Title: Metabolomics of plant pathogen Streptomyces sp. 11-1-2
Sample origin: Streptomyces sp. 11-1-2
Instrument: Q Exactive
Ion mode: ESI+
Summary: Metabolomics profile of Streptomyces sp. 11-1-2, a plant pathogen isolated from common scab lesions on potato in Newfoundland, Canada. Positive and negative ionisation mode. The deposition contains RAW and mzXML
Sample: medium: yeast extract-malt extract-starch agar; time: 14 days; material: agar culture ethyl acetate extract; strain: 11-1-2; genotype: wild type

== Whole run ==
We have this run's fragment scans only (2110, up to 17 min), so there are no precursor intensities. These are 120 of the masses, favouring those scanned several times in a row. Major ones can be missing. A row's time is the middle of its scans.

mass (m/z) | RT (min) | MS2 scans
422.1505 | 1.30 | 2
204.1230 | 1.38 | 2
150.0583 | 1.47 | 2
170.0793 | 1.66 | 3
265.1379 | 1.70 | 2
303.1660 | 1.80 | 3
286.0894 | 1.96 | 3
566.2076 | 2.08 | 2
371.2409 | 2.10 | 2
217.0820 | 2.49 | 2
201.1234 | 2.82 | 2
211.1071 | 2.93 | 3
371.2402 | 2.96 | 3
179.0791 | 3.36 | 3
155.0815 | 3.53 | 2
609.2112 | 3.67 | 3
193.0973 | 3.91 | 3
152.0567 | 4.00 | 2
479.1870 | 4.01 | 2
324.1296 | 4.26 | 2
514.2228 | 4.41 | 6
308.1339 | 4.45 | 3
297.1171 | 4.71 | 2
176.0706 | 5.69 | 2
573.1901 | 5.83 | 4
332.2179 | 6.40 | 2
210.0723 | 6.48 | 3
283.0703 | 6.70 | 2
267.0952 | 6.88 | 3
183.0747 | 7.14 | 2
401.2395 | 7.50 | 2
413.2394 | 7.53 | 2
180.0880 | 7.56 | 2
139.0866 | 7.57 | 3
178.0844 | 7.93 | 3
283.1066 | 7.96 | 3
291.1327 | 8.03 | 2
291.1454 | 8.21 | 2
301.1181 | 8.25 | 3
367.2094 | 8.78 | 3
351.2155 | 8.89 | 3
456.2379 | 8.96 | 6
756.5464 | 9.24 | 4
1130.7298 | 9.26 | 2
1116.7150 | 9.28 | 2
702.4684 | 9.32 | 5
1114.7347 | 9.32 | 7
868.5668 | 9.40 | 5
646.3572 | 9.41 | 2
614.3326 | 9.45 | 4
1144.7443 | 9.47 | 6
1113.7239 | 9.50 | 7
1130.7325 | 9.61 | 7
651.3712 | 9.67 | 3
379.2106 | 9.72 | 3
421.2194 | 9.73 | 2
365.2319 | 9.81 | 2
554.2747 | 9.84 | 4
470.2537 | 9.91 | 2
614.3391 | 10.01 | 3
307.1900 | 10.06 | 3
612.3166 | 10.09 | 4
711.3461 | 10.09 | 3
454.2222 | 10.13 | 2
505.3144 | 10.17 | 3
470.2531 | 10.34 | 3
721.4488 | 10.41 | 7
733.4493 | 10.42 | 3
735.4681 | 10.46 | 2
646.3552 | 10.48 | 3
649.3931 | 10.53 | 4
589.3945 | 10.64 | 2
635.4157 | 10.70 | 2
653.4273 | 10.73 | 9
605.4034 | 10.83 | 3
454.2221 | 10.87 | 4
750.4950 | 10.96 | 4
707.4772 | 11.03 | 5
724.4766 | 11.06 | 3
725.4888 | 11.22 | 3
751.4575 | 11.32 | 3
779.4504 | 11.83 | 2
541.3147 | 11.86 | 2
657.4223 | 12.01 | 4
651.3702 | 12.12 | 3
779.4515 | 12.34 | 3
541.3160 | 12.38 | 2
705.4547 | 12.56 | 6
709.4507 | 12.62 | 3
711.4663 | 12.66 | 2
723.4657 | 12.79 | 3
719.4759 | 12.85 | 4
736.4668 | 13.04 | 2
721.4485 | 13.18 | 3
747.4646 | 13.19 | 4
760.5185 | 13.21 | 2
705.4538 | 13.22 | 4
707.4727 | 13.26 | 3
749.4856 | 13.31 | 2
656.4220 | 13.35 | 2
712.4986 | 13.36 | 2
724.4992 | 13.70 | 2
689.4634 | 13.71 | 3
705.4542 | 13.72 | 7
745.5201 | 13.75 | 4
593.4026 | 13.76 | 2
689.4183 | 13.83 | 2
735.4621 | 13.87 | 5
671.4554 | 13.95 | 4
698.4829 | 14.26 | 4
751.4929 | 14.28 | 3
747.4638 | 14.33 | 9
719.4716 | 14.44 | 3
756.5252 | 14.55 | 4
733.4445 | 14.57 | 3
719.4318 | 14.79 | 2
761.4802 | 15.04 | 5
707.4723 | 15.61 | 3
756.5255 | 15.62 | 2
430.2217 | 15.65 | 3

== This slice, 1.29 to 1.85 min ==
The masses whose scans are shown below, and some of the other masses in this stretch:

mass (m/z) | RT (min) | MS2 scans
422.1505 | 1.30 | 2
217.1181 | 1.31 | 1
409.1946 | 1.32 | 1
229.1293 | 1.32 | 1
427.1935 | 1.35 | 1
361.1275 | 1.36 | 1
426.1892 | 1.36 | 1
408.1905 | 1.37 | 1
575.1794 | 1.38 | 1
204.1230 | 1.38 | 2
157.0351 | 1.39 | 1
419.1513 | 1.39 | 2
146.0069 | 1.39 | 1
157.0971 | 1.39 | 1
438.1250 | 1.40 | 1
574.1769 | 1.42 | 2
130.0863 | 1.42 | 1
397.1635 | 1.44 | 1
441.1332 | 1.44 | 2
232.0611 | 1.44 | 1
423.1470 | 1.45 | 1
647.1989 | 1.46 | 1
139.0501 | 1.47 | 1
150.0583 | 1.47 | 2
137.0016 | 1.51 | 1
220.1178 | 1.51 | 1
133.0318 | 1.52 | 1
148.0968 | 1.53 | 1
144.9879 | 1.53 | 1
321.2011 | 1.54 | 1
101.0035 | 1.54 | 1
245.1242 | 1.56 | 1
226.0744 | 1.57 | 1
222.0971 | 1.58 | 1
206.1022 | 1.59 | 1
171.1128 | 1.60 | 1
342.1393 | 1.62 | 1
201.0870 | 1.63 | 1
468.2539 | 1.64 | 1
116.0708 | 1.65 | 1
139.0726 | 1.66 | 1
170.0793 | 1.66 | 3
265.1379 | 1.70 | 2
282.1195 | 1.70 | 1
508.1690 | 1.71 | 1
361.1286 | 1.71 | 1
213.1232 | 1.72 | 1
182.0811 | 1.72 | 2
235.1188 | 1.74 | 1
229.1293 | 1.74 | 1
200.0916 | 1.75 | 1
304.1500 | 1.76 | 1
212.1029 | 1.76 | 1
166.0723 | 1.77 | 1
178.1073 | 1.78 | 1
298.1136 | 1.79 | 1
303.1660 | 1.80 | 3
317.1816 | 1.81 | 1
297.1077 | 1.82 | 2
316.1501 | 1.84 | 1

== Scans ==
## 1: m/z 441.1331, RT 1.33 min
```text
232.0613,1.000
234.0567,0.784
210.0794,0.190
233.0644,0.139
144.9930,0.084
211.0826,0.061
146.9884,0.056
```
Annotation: Tentative composition C14H30N2NaO8S2+. Estimated probability 0.86.
Peak assignments: 210.0794 C7H16NO4S+; 144.9930 C3H6NaO3S+

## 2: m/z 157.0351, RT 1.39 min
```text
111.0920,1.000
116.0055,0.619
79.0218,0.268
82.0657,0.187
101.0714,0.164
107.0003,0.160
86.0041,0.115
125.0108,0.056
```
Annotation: Ion formula C4H13O2S2+; adduct and structure open. This scan alone may not settle the call. Much of the strong signal is not assigned to this ion.

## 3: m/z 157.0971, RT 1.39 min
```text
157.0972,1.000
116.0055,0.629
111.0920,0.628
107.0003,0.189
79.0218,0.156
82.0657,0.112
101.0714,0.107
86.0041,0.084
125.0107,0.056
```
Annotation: Ion formula C7H13N2O2+; adduct and structure open. This scan alone may not settle the call.

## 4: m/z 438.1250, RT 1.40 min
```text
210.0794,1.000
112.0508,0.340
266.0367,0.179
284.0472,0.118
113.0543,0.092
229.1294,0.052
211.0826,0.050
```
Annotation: Low-mass fragments fit 112.0508 C4H6N3O+. Formula candidates: C17H20N5O9+, score 0.19. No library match.

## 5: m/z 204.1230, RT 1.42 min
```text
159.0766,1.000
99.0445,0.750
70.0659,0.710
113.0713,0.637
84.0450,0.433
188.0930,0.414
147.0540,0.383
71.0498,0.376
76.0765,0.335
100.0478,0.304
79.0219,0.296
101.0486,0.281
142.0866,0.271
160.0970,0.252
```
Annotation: Tentative composition C9H18NO4+. Estimated probability 0.89.
Peak assignments: 188.0930 C8H14NO4+ loss of CH4; 160.0970 C7H14NO3+ loss of C2H4O; 142.0866 C7H12NO2+ loss of C2H6O2; 99.0445 C5H7O2+ loss of C4H11NO2; 84.0450 C4H6NO+ loss of C5H12O3; 76.0765 C3H10NO+ loss of C6H8O3; 71.0498 C4H7O+ loss of C5H11NO3; 70.0659 C4H8N+ loss of C5H10O4

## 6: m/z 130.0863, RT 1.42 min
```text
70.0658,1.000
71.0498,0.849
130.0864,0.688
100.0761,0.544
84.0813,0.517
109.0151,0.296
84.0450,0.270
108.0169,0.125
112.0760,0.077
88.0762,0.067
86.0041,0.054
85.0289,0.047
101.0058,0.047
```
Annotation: Tentatively 4-Acetamidobutanal, CC(=O)NCCCC=O (C6H11NO2, [M+H]+). Estimated probability 0.51.
Ranked candidates for C6H11NO2 [M+H]+: 4-Acetamidobutanal, CC(=O)NCCCC=O: 51%; other: 49%
Peak assignments: 130.0864 C6H12NO2+ precursor; 112.0760 C6H10NO+ loss of H2O; 100.0761 C5H10NO+ loss of CH2O; 88.0762 C4H10NO+ loss of C2H2O; 85.0289 C4H5O2+ loss of C2H7N; 84.0813 C5H10N+ loss of CH2O2; 84.0450 C4H6NO+ loss of C2H6O; 71.0498 C4H7O+ loss of C2H5NO; 70.0658 C4H8N+ loss of C2H4O2

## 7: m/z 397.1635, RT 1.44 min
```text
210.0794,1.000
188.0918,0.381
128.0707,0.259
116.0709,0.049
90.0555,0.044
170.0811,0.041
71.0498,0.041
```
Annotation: Low-mass fragments fit 128.0707 C6H10NO2+. Formula candidates: C15H29N2O8S+, score 0.14. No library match.

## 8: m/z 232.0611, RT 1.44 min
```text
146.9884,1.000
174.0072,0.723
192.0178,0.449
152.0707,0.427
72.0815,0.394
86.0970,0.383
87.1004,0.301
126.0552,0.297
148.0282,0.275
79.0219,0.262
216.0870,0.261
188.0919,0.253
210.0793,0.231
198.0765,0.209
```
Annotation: Low-mass fragments fit 152.0707 C8H10NO2+, 126.0552 C6H8NO2+. Formula: undetermined. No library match.

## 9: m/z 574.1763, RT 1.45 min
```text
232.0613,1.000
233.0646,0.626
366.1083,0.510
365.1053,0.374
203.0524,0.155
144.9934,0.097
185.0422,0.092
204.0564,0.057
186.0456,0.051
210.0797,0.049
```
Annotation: Formula candidates: C32H27F3N3O2S+, score 0.55. If right, neutral C32H26F3N3O2S, [M+H]+. Under C32H27F3N3O2S+: assigned ions: 203.0524 C12H11OS+, 186.0456 C10H5FN3+, 185.0422 C12H9S+, 144.9934 C3H4F3OS+. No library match.

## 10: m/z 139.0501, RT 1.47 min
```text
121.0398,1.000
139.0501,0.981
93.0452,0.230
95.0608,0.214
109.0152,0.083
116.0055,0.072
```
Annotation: Likely Urocanic acid, O=C(O)C=Cc1cnc[nH]1 (C6H6N2O2, [M+H]+). Estimated probability 0.79.
Ranked candidates for C6H6N2O2 [M+H]+: Urocanic acid, O=C(O)C=Cc1cnc[nH]1: 79%; other: 21%
Peak assignments: 139.0501 C6H7N2O2+ precursor; 121.0398 C6H5N2O+ loss of H2O; 95.0608 C5H7N2+ loss of CO2; 93.0452 C5H5N2+ loss of CH2O2

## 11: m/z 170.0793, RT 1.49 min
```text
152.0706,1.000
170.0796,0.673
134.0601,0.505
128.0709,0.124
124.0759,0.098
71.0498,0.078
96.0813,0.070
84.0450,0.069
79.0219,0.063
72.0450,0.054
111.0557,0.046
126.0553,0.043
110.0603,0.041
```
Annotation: Tentative composition C6H13NNaO3+. This ion alone may not settle the call.

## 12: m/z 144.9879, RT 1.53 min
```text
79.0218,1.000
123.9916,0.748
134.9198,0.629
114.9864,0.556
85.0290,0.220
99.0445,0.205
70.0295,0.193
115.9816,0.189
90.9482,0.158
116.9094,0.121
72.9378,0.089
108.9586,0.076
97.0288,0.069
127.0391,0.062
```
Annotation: Formula: undetermined. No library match.

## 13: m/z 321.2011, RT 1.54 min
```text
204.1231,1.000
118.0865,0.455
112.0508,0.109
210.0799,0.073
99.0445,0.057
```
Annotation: Low-mass fragments fit 118.0865 C5H12NO2+, 112.0508 C4H6N3O+, 99.0445 C5H7O2+. Formula candidates: C14H29N2O6+, score 0.26. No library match.

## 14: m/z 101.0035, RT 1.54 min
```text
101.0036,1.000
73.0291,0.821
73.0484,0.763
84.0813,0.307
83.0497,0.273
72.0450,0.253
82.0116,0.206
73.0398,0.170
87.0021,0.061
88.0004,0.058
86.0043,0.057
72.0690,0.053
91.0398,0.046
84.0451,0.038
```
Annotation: Formula: undetermined. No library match.

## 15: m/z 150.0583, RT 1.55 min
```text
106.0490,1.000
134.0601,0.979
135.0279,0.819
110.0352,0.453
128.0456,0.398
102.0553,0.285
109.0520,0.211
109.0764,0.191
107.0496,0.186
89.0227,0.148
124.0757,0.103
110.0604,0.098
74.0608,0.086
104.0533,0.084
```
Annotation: Tentative composition C5H12NO2S+. Much of the strong signal is not assigned to this ion.

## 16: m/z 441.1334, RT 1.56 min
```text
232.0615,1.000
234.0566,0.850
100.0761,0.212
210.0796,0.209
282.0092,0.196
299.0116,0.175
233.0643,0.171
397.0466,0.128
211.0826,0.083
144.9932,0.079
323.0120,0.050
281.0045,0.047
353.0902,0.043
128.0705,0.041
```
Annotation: Tentative composition C14H30N2NaO8S2+. Estimated probability 0.86.
Peak assignments: 281.0045 C5H10N2NaO8S+ loss of C9H20S; 210.0796 C7H16NO4S+; 144.9932 C3H6NaO3S+; 128.0705 C6H10NO2+; 100.0761 C5H10NO+

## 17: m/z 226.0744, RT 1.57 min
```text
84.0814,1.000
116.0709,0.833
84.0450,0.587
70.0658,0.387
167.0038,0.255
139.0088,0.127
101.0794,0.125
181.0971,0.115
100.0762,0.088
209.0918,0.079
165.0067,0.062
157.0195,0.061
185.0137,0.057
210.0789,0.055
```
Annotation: Low-mass fragments fit 116.0709 C5H10NO2+, 100.0762 C5H10NO+. Formula: undetermined. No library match.

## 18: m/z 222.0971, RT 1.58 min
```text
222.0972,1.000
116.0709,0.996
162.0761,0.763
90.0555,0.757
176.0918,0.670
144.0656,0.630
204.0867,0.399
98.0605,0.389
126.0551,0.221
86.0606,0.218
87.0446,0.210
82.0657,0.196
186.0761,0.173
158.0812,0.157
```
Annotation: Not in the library, but it fragments like a known compound (O=C(O)CC(NCC(O)C(O)CO)C(=O)O) offset by -15.9949 = -O. So [M+H]+ of C8H15NO6. The scaffold is a hypothesis.
Peak assignments: 222.0972 C8H16NO6+ precursor; 204.0867 C8H14NO5+ loss of H2O; 186.0761 C8H12NO4+ loss of 2 H2O; 176.0918 C7H14NO4+ loss of CH2O2; 162.0761 C6H12NO4+ loss of C2H4O2; 158.0812 C7H12NO3+ loss of CH2O2 + H2O; 144.0656 C6H10NO3+ loss of C2H6O3; 126.0551 C6H8NO2+; 116.0709 C5H10NO2+ loss of C3H6O4; 98.0605 C5H8NO+ loss of C3H8O5; 87.0446 C4H7O2+ loss of C4H9NO4; 86.0606 C4H8NO+ loss of C4H8O5

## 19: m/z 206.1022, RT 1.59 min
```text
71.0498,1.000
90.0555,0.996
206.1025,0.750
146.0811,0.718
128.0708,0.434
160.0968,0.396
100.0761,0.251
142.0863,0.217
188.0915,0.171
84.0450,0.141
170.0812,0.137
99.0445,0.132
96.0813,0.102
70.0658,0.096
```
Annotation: C8H16NO5+; most likely C8H15NO5 as [M+H]+. No structure assigned. Estimated probability 0.92.
Ranked candidates for C8H15NO5 [M+H]+: 3-[(2,3-dihydroxy-3-methylbutanoyl)amino]propanoic acid, CC(C)(O)C(O)C(=O)NCCC(=O)O: 36%; other: 64%
Peak assignments: 206.1025 C8H16NO5+ precursor; 188.0915 C8H14NO4+ loss of H2O; 170.0812 C8H12NO3+ loss of 2 H2O; 160.0968 C7H14NO3+ loss of CH2O2; 146.0811 C6H12NO3+ loss of C2H4O2; 142.0863 C7H12NO2+ loss of CH2O2 + H2O; 128.0708 C6H10NO2+ loss of C2H6O3; 100.0761 C5H10NO+ loss of C3H6O4; 99.0445 C5H7O2+ loss of C3H9NO3; 96.0813 C6H10N+ loss of C2H6O5; 90.0555 C3H8NO2+ loss of C5H8O3; 84.0450 C4H6NO+ loss of C4H10O4; 71.0498 C4H7O+ loss of C4H9NO4; 70.0658 C4H8N+ loss of C4H8O5

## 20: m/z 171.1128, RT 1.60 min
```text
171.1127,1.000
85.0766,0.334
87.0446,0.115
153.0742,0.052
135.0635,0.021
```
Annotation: C8H15N2O2+; most likely C8H14N2O2 as [M+H]+. No structure assigned. Estimated probability 0.89.
Ranked candidates for C8H14N2O2 [M+H]+: 4-(3,4-dihydro-2H-pyrrol-5-ylamino)butanoic acid, O=C(O)CCCNC1=NCCC1: 14%; other: 86%
Peak assignments: 171.1127 C8H15N2O2+ precursor; 87.0446 C4H7O2+ loss of C4H8N2; 85.0766 C4H9N2+ loss of C4H6O2

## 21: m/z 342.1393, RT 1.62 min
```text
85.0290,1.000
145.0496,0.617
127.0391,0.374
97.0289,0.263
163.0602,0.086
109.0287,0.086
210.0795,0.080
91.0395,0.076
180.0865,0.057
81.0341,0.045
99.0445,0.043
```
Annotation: C12H24NO10+; most likely C12H20O10 as [M+NH4]+. No structure assigned. Estimated probability 0.99.
Ranked candidates for C12H20O10 [M+NH4]+: bis-fructose 2',1:2,1'-dianhydride, OCC1OC2(COC3(CO2)OC(CO)C(O)C3O)C(O)C1O: 11%; OCC1OC(O)C(O)C(O)C1OC1OC2COC(C2O)C1O: 10%; OCC1OC2OCC3(OCC(O)C(O)C3O)OC2C(O)C1O: 10%; OCC1OC2OC3C(OC(CO)C(O)C3O)OC2C(O)C1O: 10%; OCC1OC2OCC3(OC(CO)C(O)C3O)OC2C(O)C1O: 9%; other: 50%
Peak assignments: 180.0865 C6H14NO5+ loss of C6H10O5; 163.0602 C6H11O5+ loss of C6H13NO5; 145.0496 C6H9O4+ loss of C6H15NO6; 127.0391 C6H7O3+; 109.0287 C6H5O2+; 99.0445 C5H7O2+; 97.0289 C5H5O2+; 91.0395 C3H7O3+; 85.0290 C4H5O2+; 81.0341 C5H5O+

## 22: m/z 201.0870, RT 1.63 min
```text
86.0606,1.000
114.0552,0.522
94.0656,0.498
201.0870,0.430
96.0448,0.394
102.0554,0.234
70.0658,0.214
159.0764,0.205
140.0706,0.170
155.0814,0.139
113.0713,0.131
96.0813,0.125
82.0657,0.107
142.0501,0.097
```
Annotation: Ion formula C8H13N2O4+; adduct and structure open. Estimated probability 0.99.
Ranked candidates for C8H12N2O4 [M+H]+: NC(CC1CN2C(=O)CC2O1)C(=O)O: 16%; other: 84%
Peak assignments: 201.0870 C8H13N2O4+ precursor; 159.0764 C6H11N2O3+ loss of C2H2O; 155.0814 C7H11N2O2+ loss of CH2O2; 142.0501 C6H8NO3+ loss of C2H5NO; 140.0706 C7H10NO2+ loss of CH3NO2; 114.0552 C5H8NO2+ loss of C3H5NO2; 113.0713 C5H9N2O+ loss of C3H4O3; 102.0554 C4H8NO2+ loss of C4H5NO2; 96.0813 C6H10N+ loss of C2H3NO4; 96.0448 C5H6NO+ loss of C3H7NO3; 94.0656 C6H8N+ loss of C2H5NO4; 86.0606 C4H8NO+ loss of C4H5NO3; 82.0657 C5H8N+ loss of C3H5NO4; 70.0658 C4H8N+ loss of C4H5NO4

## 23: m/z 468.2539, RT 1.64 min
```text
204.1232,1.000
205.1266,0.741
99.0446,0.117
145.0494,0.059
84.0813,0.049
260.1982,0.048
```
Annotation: Low-mass fragments fit 145.0494 C6H9O4+, 99.0446 C5H7O2+. Formula: undetermined. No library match.

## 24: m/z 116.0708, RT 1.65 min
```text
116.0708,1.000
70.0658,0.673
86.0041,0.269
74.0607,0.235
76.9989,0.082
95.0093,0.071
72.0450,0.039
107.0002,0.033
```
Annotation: Tentatively Proline, O=C(O)C1CCCN1 (C5H9NO2, [M+H]+). Estimated probability 0.52. Likely class: Carboxylic acids and derivatives.
Ranked candidates for C5H9NO2 [M+H]+: Proline, O=C(O)C1CCCN1: 52%; 2-(prop-1-enylamino)acetic acid, CC=CNCC(=O)O: 4%; other: 44%
Peak assignments: 116.0708 C5H10NO2+ precursor; 74.0607 C3H8NO+ loss of C2H2O; 72.0450 C3H6NO+ loss of C2H4O; 70.0658 C4H8N+ loss of CH2O2

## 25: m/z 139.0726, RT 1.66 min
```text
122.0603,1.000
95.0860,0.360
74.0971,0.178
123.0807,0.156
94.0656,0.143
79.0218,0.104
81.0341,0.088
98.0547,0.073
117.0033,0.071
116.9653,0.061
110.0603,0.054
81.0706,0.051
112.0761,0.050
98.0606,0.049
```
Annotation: Tentative composition C4H7N6+. May be an in-source fragment. Much of the strong signal is not assigned to this ion.

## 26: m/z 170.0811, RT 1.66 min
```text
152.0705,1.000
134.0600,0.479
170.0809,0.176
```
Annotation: Best structure, with high confidence: pyridoxine, Cc1ncc(CO)c(CO)c1O (C8H11NO3, [M+H]+). Estimated probability 0.91.
Ranked candidates for C8H11NO3 [M+H]+: pyridoxine, Cc1ncc(CO)c(CO)c1O: 91%; other: 9%
Peak assignments: 170.0809 C8H12NO3+ precursor; 152.0705 C8H10NO2+ loss of H2O; 134.0600 C8H8NO+ loss of 2 H2O

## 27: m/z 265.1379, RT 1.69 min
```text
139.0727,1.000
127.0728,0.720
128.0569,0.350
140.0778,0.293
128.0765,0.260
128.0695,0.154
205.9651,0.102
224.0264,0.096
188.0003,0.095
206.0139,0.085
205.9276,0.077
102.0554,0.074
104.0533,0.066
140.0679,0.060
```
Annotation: Tentatively Nc1nc(N)nc(NCNc2nc(N)nc(N)n2)n1 (C7H12N12, [M+H]+). Estimated probability 0.60.
Ranked candidates for C7H12N12 [M+H]+: Nc1nc(N)nc(NCNc2nc(N)nc(N)n2)n1: 60%; other: 40%

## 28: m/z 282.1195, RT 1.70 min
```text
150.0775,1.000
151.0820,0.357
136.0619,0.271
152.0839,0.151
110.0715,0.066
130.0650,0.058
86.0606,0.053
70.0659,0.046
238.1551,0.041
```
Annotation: Ion formula C11H16N5O4+; adduct and structure open. Estimated probability 0.98. Likely class: Purine nucleosides.
Peak assignments: 150.0775 C6H8N5+ loss of C5H8O4; 136.0619 C5H6N5+ loss of C6H10O4; 130.0650 C9H8N+ loss of C2H8N4O4; 110.0715 C5H8N3+ loss of C6H8N2O4; 86.0606 C4H8NO+ loss of C7H8N4O3; 70.0659 C4H8N+

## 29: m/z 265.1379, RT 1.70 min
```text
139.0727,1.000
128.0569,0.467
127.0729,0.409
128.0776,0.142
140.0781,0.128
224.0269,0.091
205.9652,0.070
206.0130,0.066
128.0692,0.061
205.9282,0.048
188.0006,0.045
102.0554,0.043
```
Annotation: Tentatively Nc1nc(N)nc(NCNc2nc(N)nc(N)n2)n1 (C7H12N12, [M+H]+). Estimated probability 0.61.
Ranked candidates for C7H12N12 [M+H]+: Nc1nc(N)nc(NCNc2nc(N)nc(N)n2)n1: 61%; other: 39%

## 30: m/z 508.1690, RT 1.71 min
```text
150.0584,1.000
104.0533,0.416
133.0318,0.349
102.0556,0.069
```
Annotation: Formula candidates: C17H34NO14S+, score 0.11. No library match.

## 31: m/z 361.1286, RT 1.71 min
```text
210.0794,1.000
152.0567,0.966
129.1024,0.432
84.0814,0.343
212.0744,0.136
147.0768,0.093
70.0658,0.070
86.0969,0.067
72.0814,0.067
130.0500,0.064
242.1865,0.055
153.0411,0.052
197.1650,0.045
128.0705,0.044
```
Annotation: Low-mass fragments fit 147.0768 C5H11N2O3+, 130.0500 C5H8NO3+, 129.1024 C6H13N2O+, 86.0969 C5H12N+, 84.0814 C5H10N+. Formula: undetermined. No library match.

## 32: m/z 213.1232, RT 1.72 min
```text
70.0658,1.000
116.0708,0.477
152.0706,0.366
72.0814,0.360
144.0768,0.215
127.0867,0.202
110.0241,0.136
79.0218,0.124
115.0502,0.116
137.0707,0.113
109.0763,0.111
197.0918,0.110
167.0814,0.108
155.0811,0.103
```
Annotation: C10H17N2O3+; most likely C10H16N2O3 as [M+H]+. No structure assigned. Estimated probability 0.84.
Peak assignments: 197.0918 C9H13N2O3+ loss of CH4; 167.0814 C8H11N2O2+ loss of C2H6O; 155.0811 C7H11N2O2+ loss of C3H6O; 152.0706 C8H10NO2+ loss of C2H7NO; 137.0707 C7H9N2O+ loss of C3H8O2; 127.0867 C6H11N2O+ loss of C4H6O2; 116.0708 C5H10NO2+ loss of C5H7NO; 115.0502 C4H7N2O2+ loss of C6H10O; 110.0241 C5H4NO2+ loss of C5H13NO; 109.0763 C6H9N2+ loss of C4H8O3; 72.0814 C4H10N+ loss of C6H7NO3; 70.0658 C4H8N+ loss of C6H9NO3

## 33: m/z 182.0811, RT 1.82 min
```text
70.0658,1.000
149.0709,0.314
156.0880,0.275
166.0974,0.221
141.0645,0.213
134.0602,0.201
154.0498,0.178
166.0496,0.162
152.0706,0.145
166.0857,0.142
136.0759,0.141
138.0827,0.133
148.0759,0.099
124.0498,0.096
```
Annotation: Ion formula C9H12NO3+; adduct and structure open. Estimated probability 1.00.
Peak assignments: 166.0496 C8H8NO3+ loss of CH4; 154.0498 C7H8NO3+ loss of C2H4; 152.0706 C8H10NO2+ loss of CH2O; 136.0759 C8H10NO+ loss of CH2O2; 134.0602 C8H8NO+ loss of CH4O2; 70.0658 C4H8N+ loss of C5H4O3

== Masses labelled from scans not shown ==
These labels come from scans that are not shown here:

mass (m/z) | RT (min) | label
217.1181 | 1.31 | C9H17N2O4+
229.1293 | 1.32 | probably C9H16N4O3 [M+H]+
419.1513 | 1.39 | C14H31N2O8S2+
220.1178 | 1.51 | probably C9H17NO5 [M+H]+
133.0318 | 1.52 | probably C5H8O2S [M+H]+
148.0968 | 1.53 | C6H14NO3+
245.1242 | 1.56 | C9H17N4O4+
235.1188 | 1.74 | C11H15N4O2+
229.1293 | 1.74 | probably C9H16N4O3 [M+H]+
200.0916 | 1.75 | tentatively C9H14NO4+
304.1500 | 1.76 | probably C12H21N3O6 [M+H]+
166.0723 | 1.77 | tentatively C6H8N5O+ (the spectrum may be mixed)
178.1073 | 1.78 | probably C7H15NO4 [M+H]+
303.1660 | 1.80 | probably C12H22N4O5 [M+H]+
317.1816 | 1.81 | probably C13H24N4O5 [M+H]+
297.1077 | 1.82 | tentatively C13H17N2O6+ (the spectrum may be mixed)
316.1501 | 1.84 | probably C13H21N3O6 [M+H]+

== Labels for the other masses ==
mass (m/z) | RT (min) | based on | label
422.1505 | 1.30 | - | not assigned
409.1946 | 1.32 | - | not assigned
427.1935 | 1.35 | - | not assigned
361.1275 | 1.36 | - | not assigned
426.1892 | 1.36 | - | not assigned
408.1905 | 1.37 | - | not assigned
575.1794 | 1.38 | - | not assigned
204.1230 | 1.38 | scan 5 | tentatively C9H18NO4+
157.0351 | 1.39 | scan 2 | probably C4H13O2S2+ (the spectrum may be mixed)
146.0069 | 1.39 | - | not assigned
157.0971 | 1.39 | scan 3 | probably C7H13N2O2+
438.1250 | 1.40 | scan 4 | not assigned
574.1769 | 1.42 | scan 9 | not assigned
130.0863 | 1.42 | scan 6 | tentatively 4-Acetamidobutanal, C6H11NO2 [M+H]+
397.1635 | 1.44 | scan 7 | not assigned
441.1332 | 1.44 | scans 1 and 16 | tentatively C14H30N2NaO8S2+
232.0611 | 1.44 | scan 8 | not assigned
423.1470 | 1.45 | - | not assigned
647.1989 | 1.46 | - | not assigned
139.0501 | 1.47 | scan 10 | likely Urocanic acid, C6H6N2O2 [M+H]+
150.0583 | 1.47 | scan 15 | tentatively C5H12NO2S+ (the spectrum may be mixed)
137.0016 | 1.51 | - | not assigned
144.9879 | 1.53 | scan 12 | not assigned
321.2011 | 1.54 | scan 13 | not assigned
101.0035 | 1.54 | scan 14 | not assigned
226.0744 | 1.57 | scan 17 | not assigned
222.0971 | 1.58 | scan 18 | probably C8H15NO6 [M+H]+
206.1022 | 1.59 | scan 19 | probably C8H15NO5 [M+H]+
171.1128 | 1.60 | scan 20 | probably C8H14N2O2 [M+H]+
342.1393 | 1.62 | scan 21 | probably C12H20O10 [M+NH4]+
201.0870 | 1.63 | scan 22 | C8H13N2O4+
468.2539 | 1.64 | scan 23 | not assigned
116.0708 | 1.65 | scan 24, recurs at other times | tentatively Proline, C5H9NO2 [M+H]+ (perhaps background, or a peak's tail)
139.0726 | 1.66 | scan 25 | tentatively C4H7N6+ (the spectrum may be mixed)
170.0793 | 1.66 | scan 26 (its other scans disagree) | pyridoxine, C8H11NO3 [M+H]+
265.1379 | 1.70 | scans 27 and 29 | tentatively Nc1nc(N)nc(NCNc2nc(N)nc(N)n2)n1, C7H12N12 [M+H]+, usually a lab contaminant
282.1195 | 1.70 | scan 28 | C11H16N5O4+
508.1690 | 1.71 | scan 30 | not assigned
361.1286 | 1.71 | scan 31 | not assigned
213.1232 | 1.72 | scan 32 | probably C10H16N2O3 [M+H]+
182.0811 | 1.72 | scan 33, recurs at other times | C9H12NO3+ (perhaps background, or a peak's tail)
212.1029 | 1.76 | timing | probably [M+H-NH3]+ of the molecule that gives 229.1293 (C9H16N4O3)
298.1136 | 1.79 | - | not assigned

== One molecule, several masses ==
- At 1.74 min, 2 masses probably come from one molecule, C9H16N4O3: 229.1293 [M+H]+ and 212.1029 [M+H-NH3]+.